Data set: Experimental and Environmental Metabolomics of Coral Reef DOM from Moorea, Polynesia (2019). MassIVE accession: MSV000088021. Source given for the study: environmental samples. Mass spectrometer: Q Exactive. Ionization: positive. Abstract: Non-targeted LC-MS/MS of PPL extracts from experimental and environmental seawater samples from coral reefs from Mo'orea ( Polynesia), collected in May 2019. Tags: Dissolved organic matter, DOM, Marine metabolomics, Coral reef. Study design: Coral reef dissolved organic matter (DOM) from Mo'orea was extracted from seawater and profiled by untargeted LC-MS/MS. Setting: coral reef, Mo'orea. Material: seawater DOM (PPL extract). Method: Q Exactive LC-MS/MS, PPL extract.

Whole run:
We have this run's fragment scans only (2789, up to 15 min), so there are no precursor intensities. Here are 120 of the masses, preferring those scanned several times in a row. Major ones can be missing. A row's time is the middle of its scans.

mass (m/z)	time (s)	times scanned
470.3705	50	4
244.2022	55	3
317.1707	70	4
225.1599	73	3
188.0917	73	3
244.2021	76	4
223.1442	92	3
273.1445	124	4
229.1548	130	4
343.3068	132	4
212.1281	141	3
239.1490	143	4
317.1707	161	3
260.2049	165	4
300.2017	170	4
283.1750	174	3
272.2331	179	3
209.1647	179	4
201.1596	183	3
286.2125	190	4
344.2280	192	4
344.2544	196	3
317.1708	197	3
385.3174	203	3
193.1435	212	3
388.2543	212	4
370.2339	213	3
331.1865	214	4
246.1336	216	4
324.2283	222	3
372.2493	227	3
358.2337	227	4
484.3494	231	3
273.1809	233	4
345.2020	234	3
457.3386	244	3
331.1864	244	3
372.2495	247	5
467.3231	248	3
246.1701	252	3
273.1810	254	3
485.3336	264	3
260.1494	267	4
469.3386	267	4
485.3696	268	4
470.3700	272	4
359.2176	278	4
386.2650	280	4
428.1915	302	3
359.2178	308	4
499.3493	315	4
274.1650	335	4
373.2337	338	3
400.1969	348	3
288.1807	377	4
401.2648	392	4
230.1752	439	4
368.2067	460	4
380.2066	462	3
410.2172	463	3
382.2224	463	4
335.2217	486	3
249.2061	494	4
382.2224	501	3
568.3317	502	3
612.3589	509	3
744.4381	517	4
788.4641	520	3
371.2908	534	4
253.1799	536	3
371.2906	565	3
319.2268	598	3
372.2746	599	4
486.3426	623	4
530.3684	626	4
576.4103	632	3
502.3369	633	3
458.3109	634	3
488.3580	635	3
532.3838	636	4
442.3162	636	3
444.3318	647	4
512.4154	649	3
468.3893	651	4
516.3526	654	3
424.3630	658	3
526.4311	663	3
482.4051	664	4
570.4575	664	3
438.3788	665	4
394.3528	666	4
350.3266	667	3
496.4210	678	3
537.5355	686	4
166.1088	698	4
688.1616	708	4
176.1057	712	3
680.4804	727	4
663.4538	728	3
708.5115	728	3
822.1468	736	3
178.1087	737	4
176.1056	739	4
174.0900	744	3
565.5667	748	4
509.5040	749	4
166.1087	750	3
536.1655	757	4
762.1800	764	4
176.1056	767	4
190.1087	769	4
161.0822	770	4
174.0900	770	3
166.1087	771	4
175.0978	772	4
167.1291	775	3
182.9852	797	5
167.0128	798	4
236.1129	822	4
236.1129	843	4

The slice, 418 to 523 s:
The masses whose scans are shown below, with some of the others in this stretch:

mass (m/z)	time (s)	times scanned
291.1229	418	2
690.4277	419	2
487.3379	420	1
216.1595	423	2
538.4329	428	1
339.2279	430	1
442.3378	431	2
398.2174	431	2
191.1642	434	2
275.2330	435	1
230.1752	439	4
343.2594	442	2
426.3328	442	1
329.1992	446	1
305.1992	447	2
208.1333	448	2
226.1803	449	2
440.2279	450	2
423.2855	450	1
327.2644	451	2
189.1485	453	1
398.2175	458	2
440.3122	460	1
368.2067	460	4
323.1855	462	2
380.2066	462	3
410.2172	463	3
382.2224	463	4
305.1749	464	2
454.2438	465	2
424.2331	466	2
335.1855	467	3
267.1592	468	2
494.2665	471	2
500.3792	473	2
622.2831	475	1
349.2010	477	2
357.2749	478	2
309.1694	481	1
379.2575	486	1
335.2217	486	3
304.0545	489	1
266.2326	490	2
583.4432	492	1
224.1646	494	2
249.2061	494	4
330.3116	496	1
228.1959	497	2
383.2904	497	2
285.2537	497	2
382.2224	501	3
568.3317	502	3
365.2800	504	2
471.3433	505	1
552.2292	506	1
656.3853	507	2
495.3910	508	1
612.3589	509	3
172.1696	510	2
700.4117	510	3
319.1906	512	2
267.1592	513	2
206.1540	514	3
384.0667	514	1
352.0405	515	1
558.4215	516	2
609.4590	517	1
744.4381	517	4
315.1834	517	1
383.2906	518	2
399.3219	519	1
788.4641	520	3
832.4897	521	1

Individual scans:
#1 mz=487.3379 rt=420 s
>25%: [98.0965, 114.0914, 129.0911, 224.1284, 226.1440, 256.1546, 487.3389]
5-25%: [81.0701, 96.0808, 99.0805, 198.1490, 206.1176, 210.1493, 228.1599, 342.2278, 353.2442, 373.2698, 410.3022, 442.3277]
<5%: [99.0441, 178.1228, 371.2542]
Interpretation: Fragments with one fitting formula: 129.0911 C7H13O2+, 114.0914 C6H12NO+, 99.0805 C6H11O+, 98.0965 C6H12N+, 96.0808 C6H10N+. Ranked ion formulas (unconfirmed): C25H47N2O7+, score 0.72. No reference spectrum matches.

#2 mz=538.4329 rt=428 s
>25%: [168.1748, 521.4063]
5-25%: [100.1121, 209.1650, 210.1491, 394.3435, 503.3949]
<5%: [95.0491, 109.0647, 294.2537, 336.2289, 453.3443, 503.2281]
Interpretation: Neutral losses: NH3 to 521.4063. Best ion formula, uncertain: C29H56N5O4+. Confidence 0.57.

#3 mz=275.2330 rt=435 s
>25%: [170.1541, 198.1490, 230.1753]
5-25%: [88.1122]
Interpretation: Neutral losses: C2H7N to 230.1753. Best ion formula, uncertain: C14H31N2O3+. Confidence 0.82.
Chance of each structure for C14H27NO3 [M+NH4]+: 7-(heptylamino)-7-oxoheptanoic acid, CCCCCCCNC(=O)CCCCCC(=O)O, p=0.42; 8-(hexylamino)-8-oxooctanoic acid, CCCCCCNC(=O)CCCCCCC(=O)O, p=0.07; none of these, p=0.51

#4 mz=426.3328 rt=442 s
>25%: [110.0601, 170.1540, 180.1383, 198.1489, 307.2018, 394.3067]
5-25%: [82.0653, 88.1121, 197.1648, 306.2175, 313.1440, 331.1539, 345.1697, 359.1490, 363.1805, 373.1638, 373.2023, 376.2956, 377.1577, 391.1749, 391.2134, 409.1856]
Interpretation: Neutral losses: CH4O to 394.3067. Fragments with one fitting formula: 170.1540 C10H20NO+, 110.0601 C6H8NO+, 88.1121 C5H14N+, 82.0653 C5H8N+. Ranked ion formulas (unconfirmed): C23H44N3O4+, score 0.48. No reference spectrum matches.

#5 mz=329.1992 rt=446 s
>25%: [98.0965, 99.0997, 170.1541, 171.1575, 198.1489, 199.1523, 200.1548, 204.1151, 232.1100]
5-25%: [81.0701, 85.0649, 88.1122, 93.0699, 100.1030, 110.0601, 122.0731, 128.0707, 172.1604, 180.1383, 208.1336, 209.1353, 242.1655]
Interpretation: Fragments with one fitting formula: 170.1541 C10H20NO+, 98.0965 C6H12N+, 88.1122 C5H14N+, 85.0649 C5H9O+, 81.0701 C6H9+. Formula: undetermined. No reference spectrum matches.

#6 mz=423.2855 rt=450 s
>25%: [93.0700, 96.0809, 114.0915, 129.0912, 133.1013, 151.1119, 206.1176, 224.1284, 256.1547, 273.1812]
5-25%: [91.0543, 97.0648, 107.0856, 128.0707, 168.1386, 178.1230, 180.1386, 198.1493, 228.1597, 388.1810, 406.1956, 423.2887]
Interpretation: Best ion formula, uncertain: C23H39N2O5+. Confidence 0.65.

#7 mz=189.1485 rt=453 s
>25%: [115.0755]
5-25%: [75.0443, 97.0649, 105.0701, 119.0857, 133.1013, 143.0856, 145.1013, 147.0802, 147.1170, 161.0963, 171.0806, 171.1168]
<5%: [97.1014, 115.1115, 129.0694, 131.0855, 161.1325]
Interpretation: C10H21O3+; most likely C10H20O3 as [M+H]+. No structure assigned. This scan alone may not settle the call. Confidence 0.86.

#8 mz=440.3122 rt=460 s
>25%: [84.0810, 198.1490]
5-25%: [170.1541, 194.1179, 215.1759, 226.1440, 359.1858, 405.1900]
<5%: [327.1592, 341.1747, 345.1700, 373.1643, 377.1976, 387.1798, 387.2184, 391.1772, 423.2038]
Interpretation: Fragments with one fitting formula: 170.1541 C10H20NO+, 84.0810 C5H10N+. Ranked ion formulas (unconfirmed): C23H42N3O5+, score 0.52. Top candidate: [M+H]+ of C23H41N3O5. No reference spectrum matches.

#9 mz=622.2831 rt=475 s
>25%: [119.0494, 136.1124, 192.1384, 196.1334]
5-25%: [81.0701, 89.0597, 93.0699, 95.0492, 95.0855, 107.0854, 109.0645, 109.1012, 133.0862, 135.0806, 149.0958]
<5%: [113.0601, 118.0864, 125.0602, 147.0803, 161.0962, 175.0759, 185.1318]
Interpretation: Fragments with one fitting formula: 136.1124 C9H14N+, 135.0806 C9H11O+, 93.0699 C7H9+, 89.0597 C4H9O2+, 81.0701 C6H9+. Ranked ion formulas (unconfirmed): C24H49NO15P+, score 0.23. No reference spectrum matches.

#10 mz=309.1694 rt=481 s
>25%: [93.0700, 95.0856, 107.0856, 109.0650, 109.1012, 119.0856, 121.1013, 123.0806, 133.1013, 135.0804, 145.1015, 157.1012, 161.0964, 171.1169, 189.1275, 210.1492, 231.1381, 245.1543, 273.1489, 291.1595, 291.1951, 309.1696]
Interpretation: Neutral losses: H2O to 291.1595, 2 H2O to 273.1489, CH2O2 + H2O to 245.1543. Composition C17H25O5+; not identified further. Confidence 0.99.

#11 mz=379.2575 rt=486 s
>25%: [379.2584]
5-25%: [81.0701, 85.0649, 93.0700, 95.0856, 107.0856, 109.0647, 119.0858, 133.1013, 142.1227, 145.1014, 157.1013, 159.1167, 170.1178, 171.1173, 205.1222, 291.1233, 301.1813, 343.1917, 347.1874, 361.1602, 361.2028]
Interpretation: Best ion formula, uncertain: C19H36N2NaO4+. Another ion of the same compound would help confirm this. Confidence 0.76.

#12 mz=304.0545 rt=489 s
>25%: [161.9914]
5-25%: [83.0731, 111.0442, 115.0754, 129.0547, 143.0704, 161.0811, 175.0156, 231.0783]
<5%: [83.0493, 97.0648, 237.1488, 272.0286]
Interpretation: Fragments with one fitting formula: 129.0547 C6H9O3+, 111.0442 C6H7O2+. Formula: undetermined. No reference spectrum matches.

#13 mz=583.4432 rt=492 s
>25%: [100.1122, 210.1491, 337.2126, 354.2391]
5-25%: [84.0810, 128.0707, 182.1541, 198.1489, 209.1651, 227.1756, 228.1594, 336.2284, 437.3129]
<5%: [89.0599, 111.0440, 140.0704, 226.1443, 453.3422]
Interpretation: Fragments with one fitting formula: 128.0707 C6H10NO2+, 100.1122 C6H14N+, 84.0810 C5H10N+. Ranked ion formulas (unconfirmed): C31H59N4O6+, score 0.57. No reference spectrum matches.

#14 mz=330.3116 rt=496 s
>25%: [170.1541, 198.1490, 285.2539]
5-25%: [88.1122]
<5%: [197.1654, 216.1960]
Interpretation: Neutral losses: C2H7N to 285.2539. Fragments with one fitting formula: 170.1541 C10H20NO+, 88.1122 C5H14N+. Ranked ion formulas (unconfirmed): C18H40N3O2+, score 0.09. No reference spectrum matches.

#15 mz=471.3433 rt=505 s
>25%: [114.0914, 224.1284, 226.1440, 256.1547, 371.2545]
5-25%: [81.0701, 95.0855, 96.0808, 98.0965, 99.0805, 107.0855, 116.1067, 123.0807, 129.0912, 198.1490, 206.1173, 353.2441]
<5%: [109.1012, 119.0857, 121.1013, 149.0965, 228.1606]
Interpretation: C25H47N2O6+; most likely C25H46N2O6 as [M+H]+. No structure assigned. Confidence 0.83.

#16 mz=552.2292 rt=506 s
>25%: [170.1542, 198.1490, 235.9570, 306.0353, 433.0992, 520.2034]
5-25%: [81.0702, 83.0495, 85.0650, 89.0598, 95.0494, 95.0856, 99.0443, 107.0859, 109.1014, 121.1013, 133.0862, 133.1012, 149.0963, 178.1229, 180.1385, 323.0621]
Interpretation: Neutral losses: CH4O to 520.2034. Fragments with one fitting formula: 170.1542 C10H20NO+, 133.0862 C6H13O3+, 99.0443 C5H7O2+, 89.0598 C4H9O2+, 81.0702 C6H9+. Ranked ion formulas (unconfirmed): C20H40N3NaO11P+, score 0.32. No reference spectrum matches.

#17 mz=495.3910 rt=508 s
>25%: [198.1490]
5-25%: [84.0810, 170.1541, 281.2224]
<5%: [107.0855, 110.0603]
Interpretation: C27H51N4O4+; most likely C27H50N4O4 as [M+H]+. No structure assigned. This scan alone may not settle the call. Confidence 0.74.

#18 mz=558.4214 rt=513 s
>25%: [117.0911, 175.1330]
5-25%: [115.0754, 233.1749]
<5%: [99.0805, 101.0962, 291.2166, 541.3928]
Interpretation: Tentatively PPG (9), CC(O)COC(C)COC(C)COC(C)COC(C)COC(C)COC(C)COC(C)COC(C)CO (C27H56O10, [M+NH4]+). Confidence 0.67.
Chance of each structure for C27H56O10 [M+NH4]+: PPG (9), CC(O)COC(C)COC(C)COC(C)COC(C)COC(C)COC(C)COC(C)COC(C)CO, p=0.67; none of these, p=0.33

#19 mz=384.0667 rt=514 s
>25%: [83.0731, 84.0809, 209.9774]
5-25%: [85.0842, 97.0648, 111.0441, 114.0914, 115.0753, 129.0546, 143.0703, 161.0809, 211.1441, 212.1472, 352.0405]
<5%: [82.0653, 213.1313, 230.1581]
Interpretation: Fragments with one fitting formula: 143.0703 C7H11O3+, 115.0753 C6H11O2+, 114.0914 C6H12NO+, 111.0441 C6H7O2+, 84.0809 C5H10N+. Ranked ion formulas (unconfirmed): C10H20NNaO11P+, score 0.63; C17H19ClNO5S+, score 0.20. Top candidate: [M+Na]+ of C10H20NO11P. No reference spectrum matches.

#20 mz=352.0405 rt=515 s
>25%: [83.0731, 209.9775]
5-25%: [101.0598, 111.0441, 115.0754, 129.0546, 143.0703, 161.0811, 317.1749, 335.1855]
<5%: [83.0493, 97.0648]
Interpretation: Fragments with one fitting formula: 143.0703 C7H11O3+, 129.0546 C6H9O3+, 115.0754 C6H11O2+, 111.0441 C6H7O2+, 101.0598 C5H9O2+. Ranked ion formulas (unconfirmed): C16H15ClNO4S+, score 0.27. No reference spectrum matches.

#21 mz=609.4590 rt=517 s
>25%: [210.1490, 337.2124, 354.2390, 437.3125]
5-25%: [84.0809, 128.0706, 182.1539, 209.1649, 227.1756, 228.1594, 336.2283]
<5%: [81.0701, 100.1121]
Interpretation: Fragments with one fitting formula: 128.0706 C6H10NO2+, 84.0809 C5H10N+. Ranked ion formulas (unconfirmed): C33H61N4O6+, score 0.42. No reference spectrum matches.

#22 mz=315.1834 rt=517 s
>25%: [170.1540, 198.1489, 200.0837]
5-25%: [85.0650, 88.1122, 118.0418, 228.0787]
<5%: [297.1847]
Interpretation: Fragments with one fitting formula: 170.1540 C10H20NO+, 88.1122 C5H14N+, 85.0650 C5H9O+. Formula: undetermined. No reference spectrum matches.

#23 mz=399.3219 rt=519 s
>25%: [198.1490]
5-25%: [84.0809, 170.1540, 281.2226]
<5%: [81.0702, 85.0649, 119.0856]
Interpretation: Best ion formula, uncertain: C22H43N2O4+. Confidence 0.54.

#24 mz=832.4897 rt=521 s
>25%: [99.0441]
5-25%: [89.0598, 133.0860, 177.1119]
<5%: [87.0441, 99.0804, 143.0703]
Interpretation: C38H74NO18+; most likely C38H70O18 as [M+NH4]+. No structure assigned. Confidence 0.74.

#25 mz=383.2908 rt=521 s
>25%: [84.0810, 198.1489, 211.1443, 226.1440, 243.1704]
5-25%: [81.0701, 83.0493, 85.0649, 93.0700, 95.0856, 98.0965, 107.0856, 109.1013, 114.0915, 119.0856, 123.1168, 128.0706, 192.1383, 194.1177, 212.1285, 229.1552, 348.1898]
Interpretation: Best ion formula, uncertain: C21H39N2O4+. Another ion of the same compound would help confirm this. Confidence 0.68.

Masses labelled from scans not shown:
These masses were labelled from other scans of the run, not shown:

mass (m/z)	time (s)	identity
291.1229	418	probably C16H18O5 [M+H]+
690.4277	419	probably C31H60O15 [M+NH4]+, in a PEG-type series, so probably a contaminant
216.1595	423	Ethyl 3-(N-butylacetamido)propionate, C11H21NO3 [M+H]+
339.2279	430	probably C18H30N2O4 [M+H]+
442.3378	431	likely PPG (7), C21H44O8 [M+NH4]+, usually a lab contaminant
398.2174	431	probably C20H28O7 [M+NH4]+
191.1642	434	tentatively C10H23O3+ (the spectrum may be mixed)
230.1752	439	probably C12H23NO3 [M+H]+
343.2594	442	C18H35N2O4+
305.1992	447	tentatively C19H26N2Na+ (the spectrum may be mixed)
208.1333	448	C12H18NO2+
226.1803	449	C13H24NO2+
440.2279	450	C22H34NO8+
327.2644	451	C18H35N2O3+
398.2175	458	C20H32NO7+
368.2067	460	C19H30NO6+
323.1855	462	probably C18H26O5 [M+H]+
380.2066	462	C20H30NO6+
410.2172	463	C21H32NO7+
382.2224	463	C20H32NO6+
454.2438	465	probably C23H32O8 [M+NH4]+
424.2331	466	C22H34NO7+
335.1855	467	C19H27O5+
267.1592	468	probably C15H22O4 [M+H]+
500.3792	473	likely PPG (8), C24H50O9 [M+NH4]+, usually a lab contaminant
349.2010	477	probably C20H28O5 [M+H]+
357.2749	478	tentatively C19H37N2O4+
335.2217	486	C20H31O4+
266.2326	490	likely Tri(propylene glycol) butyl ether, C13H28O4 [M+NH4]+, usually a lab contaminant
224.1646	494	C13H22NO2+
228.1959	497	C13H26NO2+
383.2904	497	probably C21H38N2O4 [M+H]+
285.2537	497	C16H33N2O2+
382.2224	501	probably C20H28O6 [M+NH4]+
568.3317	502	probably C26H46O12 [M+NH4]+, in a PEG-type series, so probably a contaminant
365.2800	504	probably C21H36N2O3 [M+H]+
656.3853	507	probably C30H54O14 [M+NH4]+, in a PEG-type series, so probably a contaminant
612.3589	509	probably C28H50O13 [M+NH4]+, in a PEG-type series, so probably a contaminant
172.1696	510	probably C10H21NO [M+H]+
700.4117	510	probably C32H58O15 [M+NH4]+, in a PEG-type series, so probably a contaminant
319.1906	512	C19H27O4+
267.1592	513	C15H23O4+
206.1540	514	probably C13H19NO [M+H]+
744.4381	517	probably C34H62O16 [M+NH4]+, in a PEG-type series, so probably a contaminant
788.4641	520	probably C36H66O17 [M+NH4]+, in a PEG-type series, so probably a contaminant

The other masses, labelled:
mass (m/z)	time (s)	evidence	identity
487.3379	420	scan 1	unassigned
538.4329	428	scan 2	tentatively C29H56N5O4+
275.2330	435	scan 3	tentatively C14H31N2O3+
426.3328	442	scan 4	unassigned
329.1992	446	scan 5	unassigned
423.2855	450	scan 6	tentatively C23H39N2O5+
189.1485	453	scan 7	probably C10H20O3 [M+H]+
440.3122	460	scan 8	unassigned
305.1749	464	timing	probably [M+H-H2O]+ of the molecule that gives 323.1855 (C18H26O5)
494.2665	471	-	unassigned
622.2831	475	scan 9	unassigned
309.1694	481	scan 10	C17H25O5+
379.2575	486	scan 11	tentatively C19H36N2NaO4+
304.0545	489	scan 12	unassigned
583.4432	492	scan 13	unassigned
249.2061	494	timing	probably [M+H]+ of the molecule that gives 266.2326 (likely Tri(propylene glycol) butyl ether), usually a lab contaminant
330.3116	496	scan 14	unassigned
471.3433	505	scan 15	probably C25H46N2O6 [M+H]+
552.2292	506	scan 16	unassigned
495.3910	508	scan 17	probably C27H50N4O4 [M+H]+
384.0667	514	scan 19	unassigned
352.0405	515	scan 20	unassigned
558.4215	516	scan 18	tentatively PPG (9), C27H56O10 [M+NH4]+, usually a lab contaminant
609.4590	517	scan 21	unassigned
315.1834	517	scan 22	unassigned
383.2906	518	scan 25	tentatively C21H39N2O4+
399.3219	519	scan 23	tentatively C22H43N2O4+
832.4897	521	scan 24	probably C38H70O18 [M+NH4]+, in a PEG-type series, so probably a contaminant

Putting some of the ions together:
- At 462 s, 2 masses probably come from one molecule, C18H26O5: 323.1855 [M+H]+ and 305.1749 [M+H-H2O]+.
- At 490 s, 2 masses probably come from one molecule, likely Tri(propylene glycol) butyl ether (C13H28O4), usually a lab contaminant: 266.2326 [M+NH4]+ and 249.2061 [M+H]+.